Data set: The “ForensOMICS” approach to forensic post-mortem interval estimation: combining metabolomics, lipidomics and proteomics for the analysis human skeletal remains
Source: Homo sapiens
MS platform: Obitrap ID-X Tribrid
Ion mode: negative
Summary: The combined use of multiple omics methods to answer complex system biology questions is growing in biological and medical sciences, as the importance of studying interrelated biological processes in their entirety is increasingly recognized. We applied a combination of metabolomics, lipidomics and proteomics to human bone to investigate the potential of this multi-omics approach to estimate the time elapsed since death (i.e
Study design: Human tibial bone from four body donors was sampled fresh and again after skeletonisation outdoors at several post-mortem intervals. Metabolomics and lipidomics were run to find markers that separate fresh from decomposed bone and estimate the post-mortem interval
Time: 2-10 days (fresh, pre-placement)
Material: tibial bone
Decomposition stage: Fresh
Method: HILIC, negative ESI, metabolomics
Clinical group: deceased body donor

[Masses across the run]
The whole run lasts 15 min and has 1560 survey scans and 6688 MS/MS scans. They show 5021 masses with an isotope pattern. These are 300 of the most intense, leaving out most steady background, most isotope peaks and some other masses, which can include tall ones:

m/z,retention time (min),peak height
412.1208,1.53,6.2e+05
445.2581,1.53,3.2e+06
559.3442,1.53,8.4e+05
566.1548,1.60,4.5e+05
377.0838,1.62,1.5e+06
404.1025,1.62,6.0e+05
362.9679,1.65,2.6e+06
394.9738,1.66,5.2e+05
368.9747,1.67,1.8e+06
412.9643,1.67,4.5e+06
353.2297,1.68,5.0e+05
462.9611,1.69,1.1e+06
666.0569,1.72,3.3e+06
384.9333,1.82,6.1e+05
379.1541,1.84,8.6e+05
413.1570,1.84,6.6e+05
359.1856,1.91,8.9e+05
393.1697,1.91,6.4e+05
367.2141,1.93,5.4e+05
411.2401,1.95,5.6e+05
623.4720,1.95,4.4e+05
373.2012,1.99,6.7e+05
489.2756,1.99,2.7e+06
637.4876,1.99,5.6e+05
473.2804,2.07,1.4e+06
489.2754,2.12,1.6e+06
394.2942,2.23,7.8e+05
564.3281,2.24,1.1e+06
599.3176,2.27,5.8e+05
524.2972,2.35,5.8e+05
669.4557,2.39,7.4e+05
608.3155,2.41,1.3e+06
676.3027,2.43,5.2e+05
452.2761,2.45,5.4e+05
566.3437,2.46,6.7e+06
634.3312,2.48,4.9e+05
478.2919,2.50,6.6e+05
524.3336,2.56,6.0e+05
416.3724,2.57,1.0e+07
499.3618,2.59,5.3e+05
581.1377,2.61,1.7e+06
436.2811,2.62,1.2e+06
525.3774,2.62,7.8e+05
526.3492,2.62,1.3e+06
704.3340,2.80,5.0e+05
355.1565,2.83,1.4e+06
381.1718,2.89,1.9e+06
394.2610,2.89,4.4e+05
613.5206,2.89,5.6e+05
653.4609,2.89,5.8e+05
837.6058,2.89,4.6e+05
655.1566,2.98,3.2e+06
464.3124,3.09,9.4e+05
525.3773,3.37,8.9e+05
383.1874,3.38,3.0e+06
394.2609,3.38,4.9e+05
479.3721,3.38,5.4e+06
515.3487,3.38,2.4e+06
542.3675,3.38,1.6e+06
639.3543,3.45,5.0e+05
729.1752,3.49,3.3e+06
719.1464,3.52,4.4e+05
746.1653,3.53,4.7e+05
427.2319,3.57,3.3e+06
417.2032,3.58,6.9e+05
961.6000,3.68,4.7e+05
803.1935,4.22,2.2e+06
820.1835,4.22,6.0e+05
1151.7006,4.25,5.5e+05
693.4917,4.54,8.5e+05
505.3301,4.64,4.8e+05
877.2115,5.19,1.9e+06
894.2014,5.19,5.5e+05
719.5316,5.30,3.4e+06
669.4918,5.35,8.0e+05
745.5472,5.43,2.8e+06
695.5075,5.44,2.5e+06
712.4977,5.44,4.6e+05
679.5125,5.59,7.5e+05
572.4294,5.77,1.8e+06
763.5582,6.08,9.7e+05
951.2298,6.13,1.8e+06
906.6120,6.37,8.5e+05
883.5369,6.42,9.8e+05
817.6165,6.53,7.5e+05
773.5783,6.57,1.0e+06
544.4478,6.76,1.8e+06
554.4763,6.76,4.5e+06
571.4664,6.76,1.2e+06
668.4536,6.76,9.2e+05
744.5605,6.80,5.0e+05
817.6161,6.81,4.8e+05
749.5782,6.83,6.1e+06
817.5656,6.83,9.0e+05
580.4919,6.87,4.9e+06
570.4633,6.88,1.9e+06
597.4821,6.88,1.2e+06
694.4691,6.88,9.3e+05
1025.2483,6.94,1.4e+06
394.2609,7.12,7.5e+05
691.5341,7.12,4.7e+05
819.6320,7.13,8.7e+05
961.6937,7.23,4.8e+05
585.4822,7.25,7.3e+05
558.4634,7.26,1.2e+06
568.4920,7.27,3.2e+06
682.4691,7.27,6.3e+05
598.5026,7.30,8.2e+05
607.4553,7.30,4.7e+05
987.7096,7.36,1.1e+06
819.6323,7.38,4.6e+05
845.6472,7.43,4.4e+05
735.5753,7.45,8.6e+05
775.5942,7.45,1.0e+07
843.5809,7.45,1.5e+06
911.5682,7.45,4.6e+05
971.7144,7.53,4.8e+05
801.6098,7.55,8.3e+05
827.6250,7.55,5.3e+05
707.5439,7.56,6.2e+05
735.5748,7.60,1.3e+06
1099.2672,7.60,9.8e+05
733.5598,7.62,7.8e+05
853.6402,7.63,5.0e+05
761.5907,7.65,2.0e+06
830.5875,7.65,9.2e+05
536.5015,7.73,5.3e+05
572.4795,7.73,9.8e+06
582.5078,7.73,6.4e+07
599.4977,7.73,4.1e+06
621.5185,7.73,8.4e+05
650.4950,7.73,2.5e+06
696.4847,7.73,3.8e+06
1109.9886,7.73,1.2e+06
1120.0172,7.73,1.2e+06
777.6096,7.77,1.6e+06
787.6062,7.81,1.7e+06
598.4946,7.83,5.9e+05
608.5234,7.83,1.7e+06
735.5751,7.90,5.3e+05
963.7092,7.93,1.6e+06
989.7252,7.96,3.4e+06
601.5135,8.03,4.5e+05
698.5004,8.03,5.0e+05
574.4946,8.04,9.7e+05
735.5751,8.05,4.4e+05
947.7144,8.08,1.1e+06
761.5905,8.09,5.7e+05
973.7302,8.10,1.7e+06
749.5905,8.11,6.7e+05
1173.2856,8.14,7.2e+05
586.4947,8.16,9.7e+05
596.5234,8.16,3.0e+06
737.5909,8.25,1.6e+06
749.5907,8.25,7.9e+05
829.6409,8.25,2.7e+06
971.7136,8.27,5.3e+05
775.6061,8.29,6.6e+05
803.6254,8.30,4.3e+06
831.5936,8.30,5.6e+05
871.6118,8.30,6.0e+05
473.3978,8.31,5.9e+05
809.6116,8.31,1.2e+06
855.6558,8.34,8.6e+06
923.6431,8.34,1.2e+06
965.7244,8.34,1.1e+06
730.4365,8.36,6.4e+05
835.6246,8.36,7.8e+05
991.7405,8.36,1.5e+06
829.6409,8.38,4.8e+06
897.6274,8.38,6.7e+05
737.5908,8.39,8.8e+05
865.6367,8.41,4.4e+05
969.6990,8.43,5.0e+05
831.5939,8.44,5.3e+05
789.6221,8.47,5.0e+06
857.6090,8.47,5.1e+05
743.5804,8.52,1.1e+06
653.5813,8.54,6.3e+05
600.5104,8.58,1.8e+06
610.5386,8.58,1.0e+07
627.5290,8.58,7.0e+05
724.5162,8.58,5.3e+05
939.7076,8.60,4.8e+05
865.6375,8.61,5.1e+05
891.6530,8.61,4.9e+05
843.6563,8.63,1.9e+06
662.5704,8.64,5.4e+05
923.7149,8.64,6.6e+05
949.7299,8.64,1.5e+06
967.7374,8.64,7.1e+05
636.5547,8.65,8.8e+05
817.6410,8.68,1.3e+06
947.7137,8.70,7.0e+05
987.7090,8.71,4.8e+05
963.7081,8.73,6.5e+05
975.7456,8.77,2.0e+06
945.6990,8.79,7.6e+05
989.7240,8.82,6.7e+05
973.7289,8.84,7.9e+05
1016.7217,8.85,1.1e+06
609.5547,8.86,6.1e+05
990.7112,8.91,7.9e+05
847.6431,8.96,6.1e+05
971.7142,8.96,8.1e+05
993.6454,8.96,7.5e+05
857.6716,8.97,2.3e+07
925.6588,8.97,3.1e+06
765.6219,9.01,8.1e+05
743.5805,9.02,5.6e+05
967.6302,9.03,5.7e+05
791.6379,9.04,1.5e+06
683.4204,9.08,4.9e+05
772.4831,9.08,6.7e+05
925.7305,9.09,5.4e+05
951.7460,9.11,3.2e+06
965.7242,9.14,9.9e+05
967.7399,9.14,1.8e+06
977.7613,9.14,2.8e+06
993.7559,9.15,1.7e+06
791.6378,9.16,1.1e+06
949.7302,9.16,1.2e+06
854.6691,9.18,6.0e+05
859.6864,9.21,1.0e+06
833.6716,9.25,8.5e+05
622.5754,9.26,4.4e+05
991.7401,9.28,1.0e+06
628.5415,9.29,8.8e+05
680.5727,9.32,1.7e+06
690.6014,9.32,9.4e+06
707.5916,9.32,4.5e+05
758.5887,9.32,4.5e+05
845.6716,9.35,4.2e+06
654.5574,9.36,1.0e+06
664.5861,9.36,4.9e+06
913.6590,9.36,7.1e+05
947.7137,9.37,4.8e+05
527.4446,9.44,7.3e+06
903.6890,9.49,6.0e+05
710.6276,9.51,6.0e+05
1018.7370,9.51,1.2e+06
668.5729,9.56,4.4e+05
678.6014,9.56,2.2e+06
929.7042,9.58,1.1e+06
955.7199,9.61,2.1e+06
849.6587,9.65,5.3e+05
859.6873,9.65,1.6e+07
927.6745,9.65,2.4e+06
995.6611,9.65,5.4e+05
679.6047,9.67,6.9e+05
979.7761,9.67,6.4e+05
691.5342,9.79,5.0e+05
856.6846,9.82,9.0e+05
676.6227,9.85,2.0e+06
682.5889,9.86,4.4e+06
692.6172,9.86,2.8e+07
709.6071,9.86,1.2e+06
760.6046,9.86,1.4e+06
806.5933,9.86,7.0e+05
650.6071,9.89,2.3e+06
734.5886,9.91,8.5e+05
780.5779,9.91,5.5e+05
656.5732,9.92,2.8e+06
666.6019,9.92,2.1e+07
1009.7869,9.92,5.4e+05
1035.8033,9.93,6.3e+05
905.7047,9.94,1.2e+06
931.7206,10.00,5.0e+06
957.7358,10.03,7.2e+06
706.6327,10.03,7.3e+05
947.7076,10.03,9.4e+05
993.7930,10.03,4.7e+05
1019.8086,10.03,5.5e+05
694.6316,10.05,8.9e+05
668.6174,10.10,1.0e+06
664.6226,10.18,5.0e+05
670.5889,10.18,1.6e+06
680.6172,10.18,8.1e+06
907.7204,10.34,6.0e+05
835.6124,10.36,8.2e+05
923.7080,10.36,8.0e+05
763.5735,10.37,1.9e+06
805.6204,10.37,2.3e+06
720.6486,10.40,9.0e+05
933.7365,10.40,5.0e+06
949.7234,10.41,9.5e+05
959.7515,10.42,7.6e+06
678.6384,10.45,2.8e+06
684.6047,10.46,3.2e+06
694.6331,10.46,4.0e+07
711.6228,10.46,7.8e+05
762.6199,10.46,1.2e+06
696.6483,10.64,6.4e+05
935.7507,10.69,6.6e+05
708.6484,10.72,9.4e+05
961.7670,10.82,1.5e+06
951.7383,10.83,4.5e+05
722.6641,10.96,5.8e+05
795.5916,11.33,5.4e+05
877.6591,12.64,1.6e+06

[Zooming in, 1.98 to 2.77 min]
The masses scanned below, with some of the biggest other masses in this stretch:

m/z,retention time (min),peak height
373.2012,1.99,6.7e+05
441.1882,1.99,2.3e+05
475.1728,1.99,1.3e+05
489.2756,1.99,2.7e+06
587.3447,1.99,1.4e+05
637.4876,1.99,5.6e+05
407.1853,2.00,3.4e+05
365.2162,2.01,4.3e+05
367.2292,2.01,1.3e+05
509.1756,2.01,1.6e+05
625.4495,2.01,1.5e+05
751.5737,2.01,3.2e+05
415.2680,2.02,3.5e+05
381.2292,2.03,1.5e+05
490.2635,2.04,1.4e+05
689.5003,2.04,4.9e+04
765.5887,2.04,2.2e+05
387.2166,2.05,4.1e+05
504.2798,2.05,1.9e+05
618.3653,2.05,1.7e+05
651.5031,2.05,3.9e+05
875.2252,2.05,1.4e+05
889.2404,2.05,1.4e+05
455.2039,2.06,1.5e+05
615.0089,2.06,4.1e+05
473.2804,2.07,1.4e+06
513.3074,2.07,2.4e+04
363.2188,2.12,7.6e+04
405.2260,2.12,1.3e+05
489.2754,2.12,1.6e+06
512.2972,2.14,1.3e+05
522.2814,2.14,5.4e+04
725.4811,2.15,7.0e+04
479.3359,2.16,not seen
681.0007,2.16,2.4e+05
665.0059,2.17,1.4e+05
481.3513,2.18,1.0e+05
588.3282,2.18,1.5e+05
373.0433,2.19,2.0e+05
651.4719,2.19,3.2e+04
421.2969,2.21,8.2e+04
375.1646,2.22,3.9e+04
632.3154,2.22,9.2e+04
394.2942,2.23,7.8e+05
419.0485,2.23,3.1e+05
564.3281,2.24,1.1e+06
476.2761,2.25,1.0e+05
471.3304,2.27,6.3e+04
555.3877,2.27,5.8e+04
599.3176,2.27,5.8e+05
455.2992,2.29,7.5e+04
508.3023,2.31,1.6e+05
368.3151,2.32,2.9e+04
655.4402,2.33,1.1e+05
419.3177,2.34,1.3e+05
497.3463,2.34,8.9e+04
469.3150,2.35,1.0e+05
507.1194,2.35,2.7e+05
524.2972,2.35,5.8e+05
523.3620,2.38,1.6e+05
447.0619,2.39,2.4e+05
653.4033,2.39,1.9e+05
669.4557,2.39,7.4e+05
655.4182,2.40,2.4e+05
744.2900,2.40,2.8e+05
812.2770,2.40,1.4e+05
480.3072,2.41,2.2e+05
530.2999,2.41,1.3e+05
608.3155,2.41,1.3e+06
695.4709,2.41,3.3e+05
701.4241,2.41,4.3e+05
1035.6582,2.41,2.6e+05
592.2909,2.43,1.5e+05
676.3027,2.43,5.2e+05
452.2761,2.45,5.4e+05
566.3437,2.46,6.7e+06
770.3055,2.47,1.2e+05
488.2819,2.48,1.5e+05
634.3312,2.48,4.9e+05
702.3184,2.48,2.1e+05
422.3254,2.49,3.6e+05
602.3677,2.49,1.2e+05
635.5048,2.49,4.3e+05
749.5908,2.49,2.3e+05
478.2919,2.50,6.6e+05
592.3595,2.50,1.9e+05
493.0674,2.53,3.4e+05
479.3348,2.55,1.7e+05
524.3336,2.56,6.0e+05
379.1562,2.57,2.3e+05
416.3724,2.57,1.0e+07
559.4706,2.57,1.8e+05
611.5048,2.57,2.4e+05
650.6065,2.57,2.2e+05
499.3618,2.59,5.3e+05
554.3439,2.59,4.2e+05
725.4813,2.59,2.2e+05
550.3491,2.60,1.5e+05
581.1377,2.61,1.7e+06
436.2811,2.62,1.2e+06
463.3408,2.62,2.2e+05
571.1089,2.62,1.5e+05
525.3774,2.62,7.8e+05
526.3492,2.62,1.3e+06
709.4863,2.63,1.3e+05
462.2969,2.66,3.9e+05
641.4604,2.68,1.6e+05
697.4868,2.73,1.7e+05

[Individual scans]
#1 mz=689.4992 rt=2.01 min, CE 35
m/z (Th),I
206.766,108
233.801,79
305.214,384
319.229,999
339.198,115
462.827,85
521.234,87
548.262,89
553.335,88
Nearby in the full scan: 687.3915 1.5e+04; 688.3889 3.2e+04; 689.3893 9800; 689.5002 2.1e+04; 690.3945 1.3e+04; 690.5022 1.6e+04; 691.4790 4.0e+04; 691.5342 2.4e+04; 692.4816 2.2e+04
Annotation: Tentative formulas, best first: C41H69O8- 0.28.

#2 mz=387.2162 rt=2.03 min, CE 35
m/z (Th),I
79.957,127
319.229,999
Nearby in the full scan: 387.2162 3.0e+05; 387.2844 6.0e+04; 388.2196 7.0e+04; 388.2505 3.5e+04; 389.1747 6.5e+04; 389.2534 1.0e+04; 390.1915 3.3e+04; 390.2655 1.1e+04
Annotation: Best ion formula, uncertain: C23H31O5-. Estimated probability 0.77.

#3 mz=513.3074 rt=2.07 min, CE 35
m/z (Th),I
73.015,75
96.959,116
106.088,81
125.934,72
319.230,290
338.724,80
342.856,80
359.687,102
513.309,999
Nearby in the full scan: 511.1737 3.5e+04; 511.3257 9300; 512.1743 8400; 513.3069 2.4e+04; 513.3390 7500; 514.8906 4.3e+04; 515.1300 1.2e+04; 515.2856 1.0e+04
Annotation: Best ion formula, uncertain: C23H47NO9P-. The selected precursor is its M+1 isotope peak.

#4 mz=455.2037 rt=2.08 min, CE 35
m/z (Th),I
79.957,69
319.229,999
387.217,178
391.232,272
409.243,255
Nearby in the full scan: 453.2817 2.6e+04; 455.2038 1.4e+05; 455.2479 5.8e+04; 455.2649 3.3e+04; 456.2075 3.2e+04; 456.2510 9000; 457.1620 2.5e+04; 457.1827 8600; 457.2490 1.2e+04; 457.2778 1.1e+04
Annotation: Best ion formula, uncertain: C24H32NaO7-. Another ion of the same compound would help confirm this. Estimated probability 0.65.
Fragment ions: 319.229: C20H31O3-

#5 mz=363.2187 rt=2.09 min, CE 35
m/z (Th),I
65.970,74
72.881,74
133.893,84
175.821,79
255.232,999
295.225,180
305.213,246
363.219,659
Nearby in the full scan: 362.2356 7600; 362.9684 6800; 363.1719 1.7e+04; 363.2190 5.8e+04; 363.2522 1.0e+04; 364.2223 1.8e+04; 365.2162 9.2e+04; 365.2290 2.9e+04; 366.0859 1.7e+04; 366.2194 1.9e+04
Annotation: Best ion formula, uncertain: C18H35O5S-. Estimated probability 0.51.
Ranked candidates for C18H36O5S [M-H]-: 2-hexadecanoyloxyethanesulfonic acid, CCCCCCCCCCCCCCCC(=O)OCCS(=O)(=O)O (0.11); 1-hydroxyethylsulfonyl hexadecanoate, CCCCCCCCCCCCCCCC(=O)OS(=O)(=O)C(C)O (0.04); not listed (0.85)
Fragment ions: 363.219: C18H35O5S- (precursor); 305.213: C16H33O3S- (loss of C2H2O2); 295.225: C18H31O3-; 255.232: C16H31O2-

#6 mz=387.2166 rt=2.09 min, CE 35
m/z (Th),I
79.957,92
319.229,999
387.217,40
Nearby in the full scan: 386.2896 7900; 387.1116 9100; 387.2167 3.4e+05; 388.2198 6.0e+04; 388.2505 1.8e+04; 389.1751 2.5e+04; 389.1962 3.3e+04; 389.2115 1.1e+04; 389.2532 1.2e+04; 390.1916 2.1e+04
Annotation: Best ion formula, uncertain: C23H31O5-. Estimated probability 0.69.

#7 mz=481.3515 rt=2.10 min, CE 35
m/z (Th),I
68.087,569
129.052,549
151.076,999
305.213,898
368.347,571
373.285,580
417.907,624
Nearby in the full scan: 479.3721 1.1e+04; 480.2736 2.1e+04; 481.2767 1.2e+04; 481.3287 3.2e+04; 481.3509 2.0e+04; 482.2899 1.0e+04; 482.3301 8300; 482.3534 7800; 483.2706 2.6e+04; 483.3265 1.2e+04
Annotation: Ion formula C28H49O6-; adduct and structure open. A better scan would help confirm this. The spectrum may be mixed.

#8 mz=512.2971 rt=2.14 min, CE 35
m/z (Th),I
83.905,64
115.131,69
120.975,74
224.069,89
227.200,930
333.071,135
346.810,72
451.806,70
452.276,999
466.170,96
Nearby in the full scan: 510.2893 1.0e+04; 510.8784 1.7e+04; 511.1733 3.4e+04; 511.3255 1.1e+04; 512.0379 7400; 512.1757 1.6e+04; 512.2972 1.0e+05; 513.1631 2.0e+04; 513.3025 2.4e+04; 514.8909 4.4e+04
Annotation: [M+HCOO]- of LPC 14:0, C22H46NO7P (rule-based lipid annotation).
Fragment ions: 452.276: C21H43NO7P- (loss of C2H4O2); 227.200: C14H27O2-

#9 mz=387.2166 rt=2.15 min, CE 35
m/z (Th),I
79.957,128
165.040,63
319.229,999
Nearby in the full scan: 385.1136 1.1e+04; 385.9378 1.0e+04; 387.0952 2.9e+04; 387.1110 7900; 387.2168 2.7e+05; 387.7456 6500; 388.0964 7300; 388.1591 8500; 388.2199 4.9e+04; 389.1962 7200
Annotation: Best ion formula, uncertain: C23H31O5-. Estimated probability 0.59.

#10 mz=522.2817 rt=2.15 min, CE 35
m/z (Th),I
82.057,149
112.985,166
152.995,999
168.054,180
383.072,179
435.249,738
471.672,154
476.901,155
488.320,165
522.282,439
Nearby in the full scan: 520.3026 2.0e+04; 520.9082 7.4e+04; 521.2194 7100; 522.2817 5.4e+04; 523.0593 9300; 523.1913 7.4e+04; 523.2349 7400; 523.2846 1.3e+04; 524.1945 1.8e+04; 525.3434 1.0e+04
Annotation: Probably LPS 18:1, C24H46NO9P, as [M-H]-. Estimated probability 0.75.
Fragment ions: 522.282: C24H45NO9P- (precursor); 435.249: C21H40O7P- (loss of C3H5NO2); 152.995: C3H6O5P-

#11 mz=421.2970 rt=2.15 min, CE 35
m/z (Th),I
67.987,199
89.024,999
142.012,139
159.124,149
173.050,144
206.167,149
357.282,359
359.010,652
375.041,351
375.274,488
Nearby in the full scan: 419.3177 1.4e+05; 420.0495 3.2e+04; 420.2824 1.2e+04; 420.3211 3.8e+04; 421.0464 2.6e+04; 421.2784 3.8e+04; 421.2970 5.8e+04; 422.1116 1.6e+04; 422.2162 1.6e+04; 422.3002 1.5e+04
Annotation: Losses from the precursor: CH2O2 + H2O to 357.282. The spectrum may be mixed.

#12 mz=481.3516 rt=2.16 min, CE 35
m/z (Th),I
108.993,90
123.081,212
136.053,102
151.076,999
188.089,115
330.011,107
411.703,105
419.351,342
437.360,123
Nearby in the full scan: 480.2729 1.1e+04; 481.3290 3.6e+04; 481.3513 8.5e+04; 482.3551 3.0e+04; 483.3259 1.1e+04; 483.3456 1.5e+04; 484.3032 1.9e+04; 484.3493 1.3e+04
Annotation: Likely formula C28H50O6 ([M-H]-, ion C28H49O6-). Estimated probability 0.72.
Fragment ions: 437.360: C27H49O4- (loss of CO2); 419.351: C27H47O3- (loss of CH2O3); 151.076: C9H11O2-; 123.081: C8H11O-

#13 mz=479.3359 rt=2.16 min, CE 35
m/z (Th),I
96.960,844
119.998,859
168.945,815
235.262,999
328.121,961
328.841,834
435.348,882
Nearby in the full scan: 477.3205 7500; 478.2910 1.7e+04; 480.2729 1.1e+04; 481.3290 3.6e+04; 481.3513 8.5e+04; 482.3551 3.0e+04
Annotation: Best ion formula, uncertain: C28H47O6-. A better scan would help confirm this. Much of the strong signal is not assigned to this ion.

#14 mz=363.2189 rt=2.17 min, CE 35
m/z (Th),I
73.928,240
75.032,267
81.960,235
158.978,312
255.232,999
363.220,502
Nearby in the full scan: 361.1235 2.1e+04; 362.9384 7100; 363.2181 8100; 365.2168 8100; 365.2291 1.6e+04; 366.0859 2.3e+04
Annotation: Best ion formula, uncertain: C18H35O5S-. A better scan would help confirm this.

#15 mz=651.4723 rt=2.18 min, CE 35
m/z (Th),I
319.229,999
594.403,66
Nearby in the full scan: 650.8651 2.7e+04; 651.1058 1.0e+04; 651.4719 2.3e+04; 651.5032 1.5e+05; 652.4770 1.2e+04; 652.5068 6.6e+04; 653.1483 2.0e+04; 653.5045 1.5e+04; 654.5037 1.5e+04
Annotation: Tentatively the lipid SM 27:0;O2 (C32H67N2O6P, [M+HCOO]-). A better scan would help confirm this. Estimated probability 0.69. The spectrum may be mixed.

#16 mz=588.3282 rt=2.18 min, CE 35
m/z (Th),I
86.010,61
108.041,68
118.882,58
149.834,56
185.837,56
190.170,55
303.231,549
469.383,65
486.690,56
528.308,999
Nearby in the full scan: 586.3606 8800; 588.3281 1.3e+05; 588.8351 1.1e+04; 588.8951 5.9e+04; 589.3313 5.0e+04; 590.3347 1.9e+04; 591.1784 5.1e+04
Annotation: Fragments are those of a lysophosphatidylcholine. Mass fits LPC 20:4, C28H50NO7P, as [M+HCOO]-.
Fragment ions: 528.308: C27H47NO7P- (loss of C2H4O2); 303.231: C20H31O2-

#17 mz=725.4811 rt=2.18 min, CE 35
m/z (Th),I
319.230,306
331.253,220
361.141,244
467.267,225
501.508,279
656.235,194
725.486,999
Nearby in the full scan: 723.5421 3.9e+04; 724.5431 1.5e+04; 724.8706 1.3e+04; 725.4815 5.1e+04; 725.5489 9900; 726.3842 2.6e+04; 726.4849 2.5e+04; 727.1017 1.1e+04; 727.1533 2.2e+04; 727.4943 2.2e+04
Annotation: Best ion formula, uncertain: C38H68F3O9-. Another ion of the same compound would help confirm this. Estimated probability 0.71.
Fragment ions: 725.486: C38H68F3O9- (precursor); 501.508: C32H66FO2-; 467.267: C22H40FO9-; 319.230: C17H32FO4-

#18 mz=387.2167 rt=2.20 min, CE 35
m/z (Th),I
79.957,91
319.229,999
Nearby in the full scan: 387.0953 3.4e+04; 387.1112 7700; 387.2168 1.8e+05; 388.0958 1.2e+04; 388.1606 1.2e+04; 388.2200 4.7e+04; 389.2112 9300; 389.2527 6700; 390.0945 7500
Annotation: Best ion formula, uncertain: C23H31O5-. Estimated probability 0.59.

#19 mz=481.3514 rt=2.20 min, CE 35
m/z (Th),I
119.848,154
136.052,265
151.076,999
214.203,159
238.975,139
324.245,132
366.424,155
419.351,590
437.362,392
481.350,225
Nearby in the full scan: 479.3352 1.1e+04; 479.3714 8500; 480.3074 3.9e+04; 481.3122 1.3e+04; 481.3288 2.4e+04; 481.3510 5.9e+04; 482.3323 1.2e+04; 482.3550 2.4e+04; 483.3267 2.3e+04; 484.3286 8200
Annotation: Ion formula C28H49O6-; adduct and structure open. Estimated probability 0.95.
Fragment ions: 481.350: C28H49O6- (precursor); 437.362: C27H49O4- (loss of CO2); 419.351: C27H47O3- (loss of CH2O3); 151.076: C9H11O2-

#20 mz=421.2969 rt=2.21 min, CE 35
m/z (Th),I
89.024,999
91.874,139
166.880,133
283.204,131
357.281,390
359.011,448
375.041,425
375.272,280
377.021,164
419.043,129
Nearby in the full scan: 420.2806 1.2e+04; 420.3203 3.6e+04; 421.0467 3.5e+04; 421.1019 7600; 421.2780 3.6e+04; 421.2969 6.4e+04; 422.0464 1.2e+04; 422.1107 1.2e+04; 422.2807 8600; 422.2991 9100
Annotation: Losses from the precursor: CH2O2 + H2O to 357.281. The spectrum may be mixed.

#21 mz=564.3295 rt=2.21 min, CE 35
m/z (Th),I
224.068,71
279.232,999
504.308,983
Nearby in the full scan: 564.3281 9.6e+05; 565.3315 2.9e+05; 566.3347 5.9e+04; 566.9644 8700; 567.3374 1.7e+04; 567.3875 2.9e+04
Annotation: [M+HCOO]- of LPC 18:2, C26H50NO7P (rule-based lipid annotation). The chain is known only by its carbons and double bonds.
Fragment ions: 504.308: C25H47NO7P- (loss of C2H4O2); 279.232: C18H31O2-; 224.068: C7H15NO5P-

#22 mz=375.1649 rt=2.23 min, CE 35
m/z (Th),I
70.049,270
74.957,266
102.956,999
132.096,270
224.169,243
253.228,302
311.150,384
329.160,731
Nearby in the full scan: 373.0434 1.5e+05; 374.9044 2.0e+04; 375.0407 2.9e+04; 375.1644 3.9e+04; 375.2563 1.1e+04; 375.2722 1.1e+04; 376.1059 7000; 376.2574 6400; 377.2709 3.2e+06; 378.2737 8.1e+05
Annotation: Best ion formula, uncertain: C17H27O9-. A better scan would help confirm this. Much of the strong signal is not assigned to this ion. The spectrum may be mixed.

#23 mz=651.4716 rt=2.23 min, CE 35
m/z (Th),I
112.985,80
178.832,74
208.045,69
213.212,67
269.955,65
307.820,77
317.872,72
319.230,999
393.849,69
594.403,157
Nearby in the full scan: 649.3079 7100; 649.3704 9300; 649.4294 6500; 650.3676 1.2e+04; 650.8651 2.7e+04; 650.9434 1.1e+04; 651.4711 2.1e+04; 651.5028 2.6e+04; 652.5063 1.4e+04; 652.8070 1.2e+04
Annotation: Tentatively the lipid SM 27:0;O2 (C32H67N2O6P, [M+HCOO]-). A better scan would help confirm this. Estimated probability 0.69. The spectrum may be mixed.

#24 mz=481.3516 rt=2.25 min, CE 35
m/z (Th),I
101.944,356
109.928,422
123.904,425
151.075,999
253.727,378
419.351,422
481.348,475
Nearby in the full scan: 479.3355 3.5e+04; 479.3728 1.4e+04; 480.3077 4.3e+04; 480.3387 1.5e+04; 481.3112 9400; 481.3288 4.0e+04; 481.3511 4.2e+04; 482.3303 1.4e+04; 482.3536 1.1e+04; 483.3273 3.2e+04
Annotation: Ion formula C28H49O6-; adduct and structure open. A better scan would help confirm this. The spectrum may be mixed.

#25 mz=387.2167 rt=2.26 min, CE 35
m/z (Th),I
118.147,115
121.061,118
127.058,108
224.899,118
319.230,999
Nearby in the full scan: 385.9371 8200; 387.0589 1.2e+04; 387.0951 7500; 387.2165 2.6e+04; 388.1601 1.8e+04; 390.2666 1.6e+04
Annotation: Best ion formula, uncertain: C23H31O5-.

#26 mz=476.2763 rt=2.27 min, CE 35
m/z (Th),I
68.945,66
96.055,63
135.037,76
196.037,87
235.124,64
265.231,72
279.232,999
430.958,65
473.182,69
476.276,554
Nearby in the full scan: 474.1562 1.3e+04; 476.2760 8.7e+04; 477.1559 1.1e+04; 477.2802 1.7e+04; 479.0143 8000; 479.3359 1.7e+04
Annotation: lysophosphatidylethanolamine; LPE 18:2; C23H44NO7P; [M-H]-.
Fragment ions: 476.276: C23H43NO7P- (precursor); 279.232: C18H31O2-; 196.037: C5H11NO5P-

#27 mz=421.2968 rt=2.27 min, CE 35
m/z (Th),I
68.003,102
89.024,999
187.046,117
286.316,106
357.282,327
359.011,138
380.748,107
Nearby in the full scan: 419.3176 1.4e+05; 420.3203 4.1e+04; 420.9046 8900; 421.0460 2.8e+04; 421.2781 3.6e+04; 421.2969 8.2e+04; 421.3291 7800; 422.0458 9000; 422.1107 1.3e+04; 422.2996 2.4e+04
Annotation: Losses from the precursor: CH2O2 + H2O to 357.282. Tentative formulas, best first: C25H41O5- 0.54. Top candidate: [M-H]- of C25H42O5. If C25H41O5-: fragments: 357.282 C24H37O2-, 89.024 C3H5O3-.

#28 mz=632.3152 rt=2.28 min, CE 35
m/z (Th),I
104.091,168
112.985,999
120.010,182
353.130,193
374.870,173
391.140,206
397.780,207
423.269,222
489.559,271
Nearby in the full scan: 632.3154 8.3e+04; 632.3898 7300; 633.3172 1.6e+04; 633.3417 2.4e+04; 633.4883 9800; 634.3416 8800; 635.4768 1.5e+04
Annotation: Appears at about the same time as scan 21, and the two masses fit one molecule, C26H50NO7P, as [M+HCOO]- there and [M+HCOO+HCOONa]- here. So this ion is probably C28H52NNaO11P-.
Fragment ions: 112.985: C2H2NaO4-

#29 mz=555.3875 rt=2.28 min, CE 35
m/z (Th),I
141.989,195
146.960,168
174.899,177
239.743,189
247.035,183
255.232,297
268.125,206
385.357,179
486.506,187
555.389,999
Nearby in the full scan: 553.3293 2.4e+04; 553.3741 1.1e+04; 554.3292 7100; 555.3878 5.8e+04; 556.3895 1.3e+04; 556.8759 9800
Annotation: Ion formula C31H55O8-; adduct and structure open. A better scan would help confirm this.

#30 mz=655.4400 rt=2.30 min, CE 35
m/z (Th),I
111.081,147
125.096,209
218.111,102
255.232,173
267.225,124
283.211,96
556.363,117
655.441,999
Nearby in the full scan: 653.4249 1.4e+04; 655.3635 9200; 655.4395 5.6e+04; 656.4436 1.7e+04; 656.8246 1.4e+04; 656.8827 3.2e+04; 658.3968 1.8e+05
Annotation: Best ion formula, uncertain: C36H63O10-.
Fragment ions: 655.441: C36H63O10- (precursor); 255.232: C16H31O2-; 125.096: C8H13O-; 111.081: C7H11O-

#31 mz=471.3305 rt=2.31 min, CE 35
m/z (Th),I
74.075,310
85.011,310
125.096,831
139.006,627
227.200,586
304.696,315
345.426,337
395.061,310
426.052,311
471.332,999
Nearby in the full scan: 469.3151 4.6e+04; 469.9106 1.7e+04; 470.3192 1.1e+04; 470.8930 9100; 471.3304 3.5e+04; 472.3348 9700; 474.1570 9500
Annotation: Ion formula C26H47O7-; adduct and structure open. A better scan would help confirm this.

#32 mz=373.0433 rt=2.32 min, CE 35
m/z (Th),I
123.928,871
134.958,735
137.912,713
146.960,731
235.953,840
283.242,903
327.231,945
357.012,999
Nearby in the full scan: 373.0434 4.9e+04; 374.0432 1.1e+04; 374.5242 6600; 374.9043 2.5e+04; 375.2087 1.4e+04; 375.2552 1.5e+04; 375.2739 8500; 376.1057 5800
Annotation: Likely inorganic or metal-containing ion. Estimated probability 0.65.

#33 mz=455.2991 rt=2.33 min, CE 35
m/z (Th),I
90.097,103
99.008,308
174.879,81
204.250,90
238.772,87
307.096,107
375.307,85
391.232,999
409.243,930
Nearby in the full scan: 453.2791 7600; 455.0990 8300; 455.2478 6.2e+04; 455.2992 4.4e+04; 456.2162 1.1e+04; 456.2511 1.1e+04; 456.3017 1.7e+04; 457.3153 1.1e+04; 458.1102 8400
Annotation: Unassigned. The spectrum may be mixed.

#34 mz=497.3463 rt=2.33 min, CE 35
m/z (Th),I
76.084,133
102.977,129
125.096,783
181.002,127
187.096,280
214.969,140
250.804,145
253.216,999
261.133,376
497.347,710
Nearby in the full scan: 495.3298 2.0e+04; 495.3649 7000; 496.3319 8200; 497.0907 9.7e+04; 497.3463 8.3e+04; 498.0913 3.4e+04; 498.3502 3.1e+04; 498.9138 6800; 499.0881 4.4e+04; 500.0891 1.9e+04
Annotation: Best ion formula, uncertain: C28H49O7-. The spectrum may be mixed.
Fragment ions: 497.347: C28H49O7- (precursor); 261.133: C12H21O6-; 253.216: C16H29O2-; 187.096: C9H15O4-; 125.096: C8H13O-

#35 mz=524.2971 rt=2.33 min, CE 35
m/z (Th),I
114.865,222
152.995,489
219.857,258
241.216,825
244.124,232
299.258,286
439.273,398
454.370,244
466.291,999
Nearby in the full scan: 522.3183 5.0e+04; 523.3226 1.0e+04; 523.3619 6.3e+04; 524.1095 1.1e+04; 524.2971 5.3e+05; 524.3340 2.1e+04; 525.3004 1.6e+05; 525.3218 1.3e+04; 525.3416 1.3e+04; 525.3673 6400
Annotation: Tentatively the lipid LPS 18:0 (C24H48NO9P, [M-H]-). A better scan would help confirm this. Estimated probability 0.67.
Fragment ions: 466.291: C22H45NO7P- (loss of C2H2O2); 299.258: C18H35O3-; 241.216: C15H29O2-; 152.995: C3H6O5P-

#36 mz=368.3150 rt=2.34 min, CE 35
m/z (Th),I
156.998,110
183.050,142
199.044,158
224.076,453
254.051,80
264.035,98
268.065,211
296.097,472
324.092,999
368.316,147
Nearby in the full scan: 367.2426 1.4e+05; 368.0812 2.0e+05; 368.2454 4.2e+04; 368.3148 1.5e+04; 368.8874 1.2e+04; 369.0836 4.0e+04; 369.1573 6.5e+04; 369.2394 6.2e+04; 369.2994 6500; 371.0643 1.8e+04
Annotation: Ion formula C22H42NO3-; adduct and structure open. A better scan would help confirm this. Much of the strong signal is not assigned to this ion. The spectrum may be mixed.

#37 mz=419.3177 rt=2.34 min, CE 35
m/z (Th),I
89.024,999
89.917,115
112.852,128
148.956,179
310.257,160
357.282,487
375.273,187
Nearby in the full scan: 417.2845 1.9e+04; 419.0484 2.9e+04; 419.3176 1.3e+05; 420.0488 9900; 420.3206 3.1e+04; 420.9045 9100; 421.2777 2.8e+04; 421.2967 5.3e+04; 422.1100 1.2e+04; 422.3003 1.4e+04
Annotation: Best ion formula, uncertain: C26H43O4-. Another ion of the same compound would help confirm this. Estimated probability 0.50.
Fragment ions: 357.282: C24H37O2- (loss of C2H6O2); 89.024: C3H5O3-

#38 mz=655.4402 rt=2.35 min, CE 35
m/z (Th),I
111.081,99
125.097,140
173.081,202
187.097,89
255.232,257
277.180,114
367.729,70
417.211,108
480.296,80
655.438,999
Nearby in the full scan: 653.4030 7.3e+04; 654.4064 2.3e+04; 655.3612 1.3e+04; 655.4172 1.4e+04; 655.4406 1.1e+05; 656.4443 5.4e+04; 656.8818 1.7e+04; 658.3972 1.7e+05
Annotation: Best ion formula, uncertain: C36H63O10-.
Fragment ions: 655.438: C36H63O10- (precursor); 417.211: C20H33O9-; 277.180: C17H25O3-; 255.232: C16H31O2-; 187.097: C9H15O4-; 173.081: C8H13O4-; 125.097: C8H13O-; 111.081: C7H11O-

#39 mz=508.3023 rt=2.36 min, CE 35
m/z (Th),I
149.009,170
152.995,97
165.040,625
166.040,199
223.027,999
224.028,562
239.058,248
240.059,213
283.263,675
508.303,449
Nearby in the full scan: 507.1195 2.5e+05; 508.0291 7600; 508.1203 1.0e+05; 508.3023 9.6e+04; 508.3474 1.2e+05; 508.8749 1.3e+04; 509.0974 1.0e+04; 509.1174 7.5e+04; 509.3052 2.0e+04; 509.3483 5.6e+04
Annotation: Best ion formula, uncertain: C24H47NO8P-. The spectrum may be mixed.

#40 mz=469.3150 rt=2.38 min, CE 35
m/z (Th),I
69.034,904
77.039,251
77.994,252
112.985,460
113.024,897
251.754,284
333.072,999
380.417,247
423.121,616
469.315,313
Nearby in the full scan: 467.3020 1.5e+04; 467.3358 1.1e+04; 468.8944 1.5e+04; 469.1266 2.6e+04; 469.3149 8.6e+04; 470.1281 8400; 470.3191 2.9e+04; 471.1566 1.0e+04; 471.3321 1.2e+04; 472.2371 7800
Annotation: Ion formula C26H45O7-; adduct and structure open. A better scan would help confirm this. Much of the strong signal is not assigned to this ion.

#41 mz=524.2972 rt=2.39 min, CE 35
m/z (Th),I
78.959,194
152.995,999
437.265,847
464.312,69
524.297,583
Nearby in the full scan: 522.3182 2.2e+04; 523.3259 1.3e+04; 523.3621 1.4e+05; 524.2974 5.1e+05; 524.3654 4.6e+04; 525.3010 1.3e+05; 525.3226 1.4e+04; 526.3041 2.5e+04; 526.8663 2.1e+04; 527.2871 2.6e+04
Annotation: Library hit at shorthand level: LPS 18:0 | C24H48NO9P | [M-H]-. (lysophosphatidylserine).
Fragment ions: 524.297: C24H47NO9P- (precursor); 437.265: C21H42O7P- (loss of C3H5NO2); 152.995: C3H6O5P-; 78.959: O3P-

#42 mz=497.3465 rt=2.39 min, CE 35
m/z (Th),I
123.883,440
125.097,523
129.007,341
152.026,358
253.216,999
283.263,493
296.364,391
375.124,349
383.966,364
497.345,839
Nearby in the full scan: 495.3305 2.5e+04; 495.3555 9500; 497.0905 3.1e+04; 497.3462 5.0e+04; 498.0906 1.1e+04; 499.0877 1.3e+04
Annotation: Ion formula C28H49O7-; adduct and structure open. A better scan would help confirm this. Much of the strong signal is not assigned to this ion.

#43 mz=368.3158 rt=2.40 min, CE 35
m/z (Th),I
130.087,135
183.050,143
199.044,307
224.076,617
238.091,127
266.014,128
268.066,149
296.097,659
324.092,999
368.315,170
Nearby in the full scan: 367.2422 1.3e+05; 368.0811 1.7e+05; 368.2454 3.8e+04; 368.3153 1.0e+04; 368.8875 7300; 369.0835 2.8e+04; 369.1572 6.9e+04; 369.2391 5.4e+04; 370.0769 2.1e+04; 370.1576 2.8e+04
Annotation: Ion formula C22H42NO3-; adduct and structure open. A better scan would help confirm this. Much of the strong signal is not assigned to this ion. The spectrum may be mixed.

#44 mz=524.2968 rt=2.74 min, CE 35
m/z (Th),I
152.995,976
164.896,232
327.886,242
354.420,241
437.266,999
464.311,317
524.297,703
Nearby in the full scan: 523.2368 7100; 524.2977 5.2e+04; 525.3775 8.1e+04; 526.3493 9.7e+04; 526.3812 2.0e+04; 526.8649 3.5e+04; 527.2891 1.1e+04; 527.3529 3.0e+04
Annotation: Ion formula C24H47NO9P-; adduct and structure open. Estimated probability 0.97. Class: Glycerophospholipids.
Fragment ions: 524.297: C24H47NO9P- (precursor); 437.266: C21H42O7P- (loss of C3H5NO2); 152.995: C3H6O5P-

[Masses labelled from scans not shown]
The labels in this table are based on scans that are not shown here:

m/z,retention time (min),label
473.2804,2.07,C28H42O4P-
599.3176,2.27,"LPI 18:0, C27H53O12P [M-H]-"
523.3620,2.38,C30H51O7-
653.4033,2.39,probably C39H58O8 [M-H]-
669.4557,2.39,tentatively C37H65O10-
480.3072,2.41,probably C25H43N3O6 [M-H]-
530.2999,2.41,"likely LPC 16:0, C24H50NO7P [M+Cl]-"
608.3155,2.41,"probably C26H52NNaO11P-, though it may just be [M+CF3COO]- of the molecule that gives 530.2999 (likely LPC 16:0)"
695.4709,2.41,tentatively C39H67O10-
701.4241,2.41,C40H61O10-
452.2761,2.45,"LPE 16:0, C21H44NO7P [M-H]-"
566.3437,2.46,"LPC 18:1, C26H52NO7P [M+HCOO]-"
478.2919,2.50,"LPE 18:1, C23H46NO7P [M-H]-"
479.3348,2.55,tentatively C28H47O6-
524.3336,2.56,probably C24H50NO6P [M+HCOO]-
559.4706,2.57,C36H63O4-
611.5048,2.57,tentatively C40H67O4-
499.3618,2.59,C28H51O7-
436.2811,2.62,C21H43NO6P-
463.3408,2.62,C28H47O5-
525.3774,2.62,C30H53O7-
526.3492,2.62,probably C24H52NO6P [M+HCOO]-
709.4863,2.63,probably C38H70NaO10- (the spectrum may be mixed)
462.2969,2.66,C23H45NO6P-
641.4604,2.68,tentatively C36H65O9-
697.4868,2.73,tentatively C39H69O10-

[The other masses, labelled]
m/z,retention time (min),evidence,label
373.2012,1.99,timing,probably [M+HCOO]- of the molecule that gives 387.2166 (tentatively C21H28O3)
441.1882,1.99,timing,probably [M+CF3COO]- of the molecule that gives 387.2166 (tentatively C21H28O3)
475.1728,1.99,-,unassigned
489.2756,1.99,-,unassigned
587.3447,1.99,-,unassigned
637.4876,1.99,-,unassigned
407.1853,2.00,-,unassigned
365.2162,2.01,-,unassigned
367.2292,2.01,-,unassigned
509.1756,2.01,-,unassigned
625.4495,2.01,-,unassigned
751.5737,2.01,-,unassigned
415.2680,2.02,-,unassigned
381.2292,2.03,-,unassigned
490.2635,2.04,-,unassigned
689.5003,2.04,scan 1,unassigned
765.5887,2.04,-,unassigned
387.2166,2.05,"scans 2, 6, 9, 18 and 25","tentatively C23H31O5-, which with 373.2012 and 441.1882 fits [M+CH3COO]- of C21H28O3"
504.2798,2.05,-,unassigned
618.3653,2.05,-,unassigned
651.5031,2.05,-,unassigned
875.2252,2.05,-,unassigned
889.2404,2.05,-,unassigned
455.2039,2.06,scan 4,tentatively C24H32NaO7-
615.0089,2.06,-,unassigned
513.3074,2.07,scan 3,perhaps an isotope peak of C23H47NO9P-
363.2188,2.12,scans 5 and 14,tentatively C18H35O5S-
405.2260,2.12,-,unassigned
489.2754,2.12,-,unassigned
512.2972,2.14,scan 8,"LPC 14:0, C22H46NO7P [M+HCOO]-"
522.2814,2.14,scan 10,"likely LPS 18:1, C24H46NO9P [M-H]-"
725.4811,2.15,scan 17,tentatively C38H68F3O9-
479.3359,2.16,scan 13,"tentatively C28H47O6- (the spectrum may be mixed) (not in the survey scan, so doubtful)"
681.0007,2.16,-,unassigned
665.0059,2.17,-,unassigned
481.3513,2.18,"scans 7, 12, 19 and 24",probably C28H50O6 [M-H]-
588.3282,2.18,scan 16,"LPC 20:4, C28H50NO7P [M+HCOO]-"
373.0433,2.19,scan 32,probably an inorganic or metal-containing ion
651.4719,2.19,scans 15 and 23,"tentatively SM 27:0;O2, C32H67N2O6P [M+HCOO]- (the spectrum may be mixed)"
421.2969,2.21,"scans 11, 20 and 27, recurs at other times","unassigned (perhaps background, or a peak's tail)"
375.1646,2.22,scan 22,tentatively C17H27O9- (the spectrum may be mixed)
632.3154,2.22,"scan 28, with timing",probably [M+HCOO+HCOONa]- of the molecule that gives 564.3281 (LPC 18:2)
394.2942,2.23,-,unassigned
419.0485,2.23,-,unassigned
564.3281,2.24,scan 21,"LPC 18:2, C26H50NO7P [M+HCOO]-"
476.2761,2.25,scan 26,"LPE 18:2, C23H44NO7P [M-H]-"
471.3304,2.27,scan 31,probably C26H47O7-
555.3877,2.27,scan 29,probably C31H55O8-
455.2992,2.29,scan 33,unassigned
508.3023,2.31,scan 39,tentatively C24H47NO8P- (the spectrum may be mixed)
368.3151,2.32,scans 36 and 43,probably C22H42NO3- (the spectrum may be mixed)
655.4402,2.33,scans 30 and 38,tentatively C36H63O10-
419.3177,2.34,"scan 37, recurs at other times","tentatively C26H43O4- (perhaps background, or a peak's tail)"
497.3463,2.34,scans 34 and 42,tentatively C28H49O7- (the spectrum may be mixed)
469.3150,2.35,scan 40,probably C26H45O7- (the spectrum may be mixed)
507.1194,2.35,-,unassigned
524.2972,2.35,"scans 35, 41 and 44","putatively LPS 18:0, C24H48NO9P [M-H]-"
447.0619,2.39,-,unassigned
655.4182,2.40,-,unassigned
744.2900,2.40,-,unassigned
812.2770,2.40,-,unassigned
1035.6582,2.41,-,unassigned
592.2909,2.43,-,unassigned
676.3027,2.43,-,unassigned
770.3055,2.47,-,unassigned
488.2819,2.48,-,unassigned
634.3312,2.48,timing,probably [M+HCOO+HCOONa]- of the molecule that gives 566.3437 (LPC 18:1)
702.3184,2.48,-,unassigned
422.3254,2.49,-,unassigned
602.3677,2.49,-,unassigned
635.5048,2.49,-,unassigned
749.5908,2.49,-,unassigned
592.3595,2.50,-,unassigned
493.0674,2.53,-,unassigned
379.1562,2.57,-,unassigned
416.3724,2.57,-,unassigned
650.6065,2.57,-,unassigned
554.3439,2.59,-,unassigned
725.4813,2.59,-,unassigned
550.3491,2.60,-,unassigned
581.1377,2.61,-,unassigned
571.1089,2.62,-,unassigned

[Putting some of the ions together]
- At 2.05 min, 3 masses probably come from one molecule, C21H28O3: 387.2166 [M+CH3COO]-, 373.2012 [M+HCOO]- and 441.1882 [M+CF3COO]-.
- At 2.24 min, 2 masses probably come from one molecule, LPC 18:2 (C26H50NO7P): 564.3281 [M+HCOO]- and 632.3154 [M+HCOO+HCOONa]-.
- At 2.46 min, 2 masses probably come from one molecule, LPC 18:1 (C26H52NO7P): 566.3437 [M+HCOO]- and 634.3312 [M+HCOO+HCOONa]-.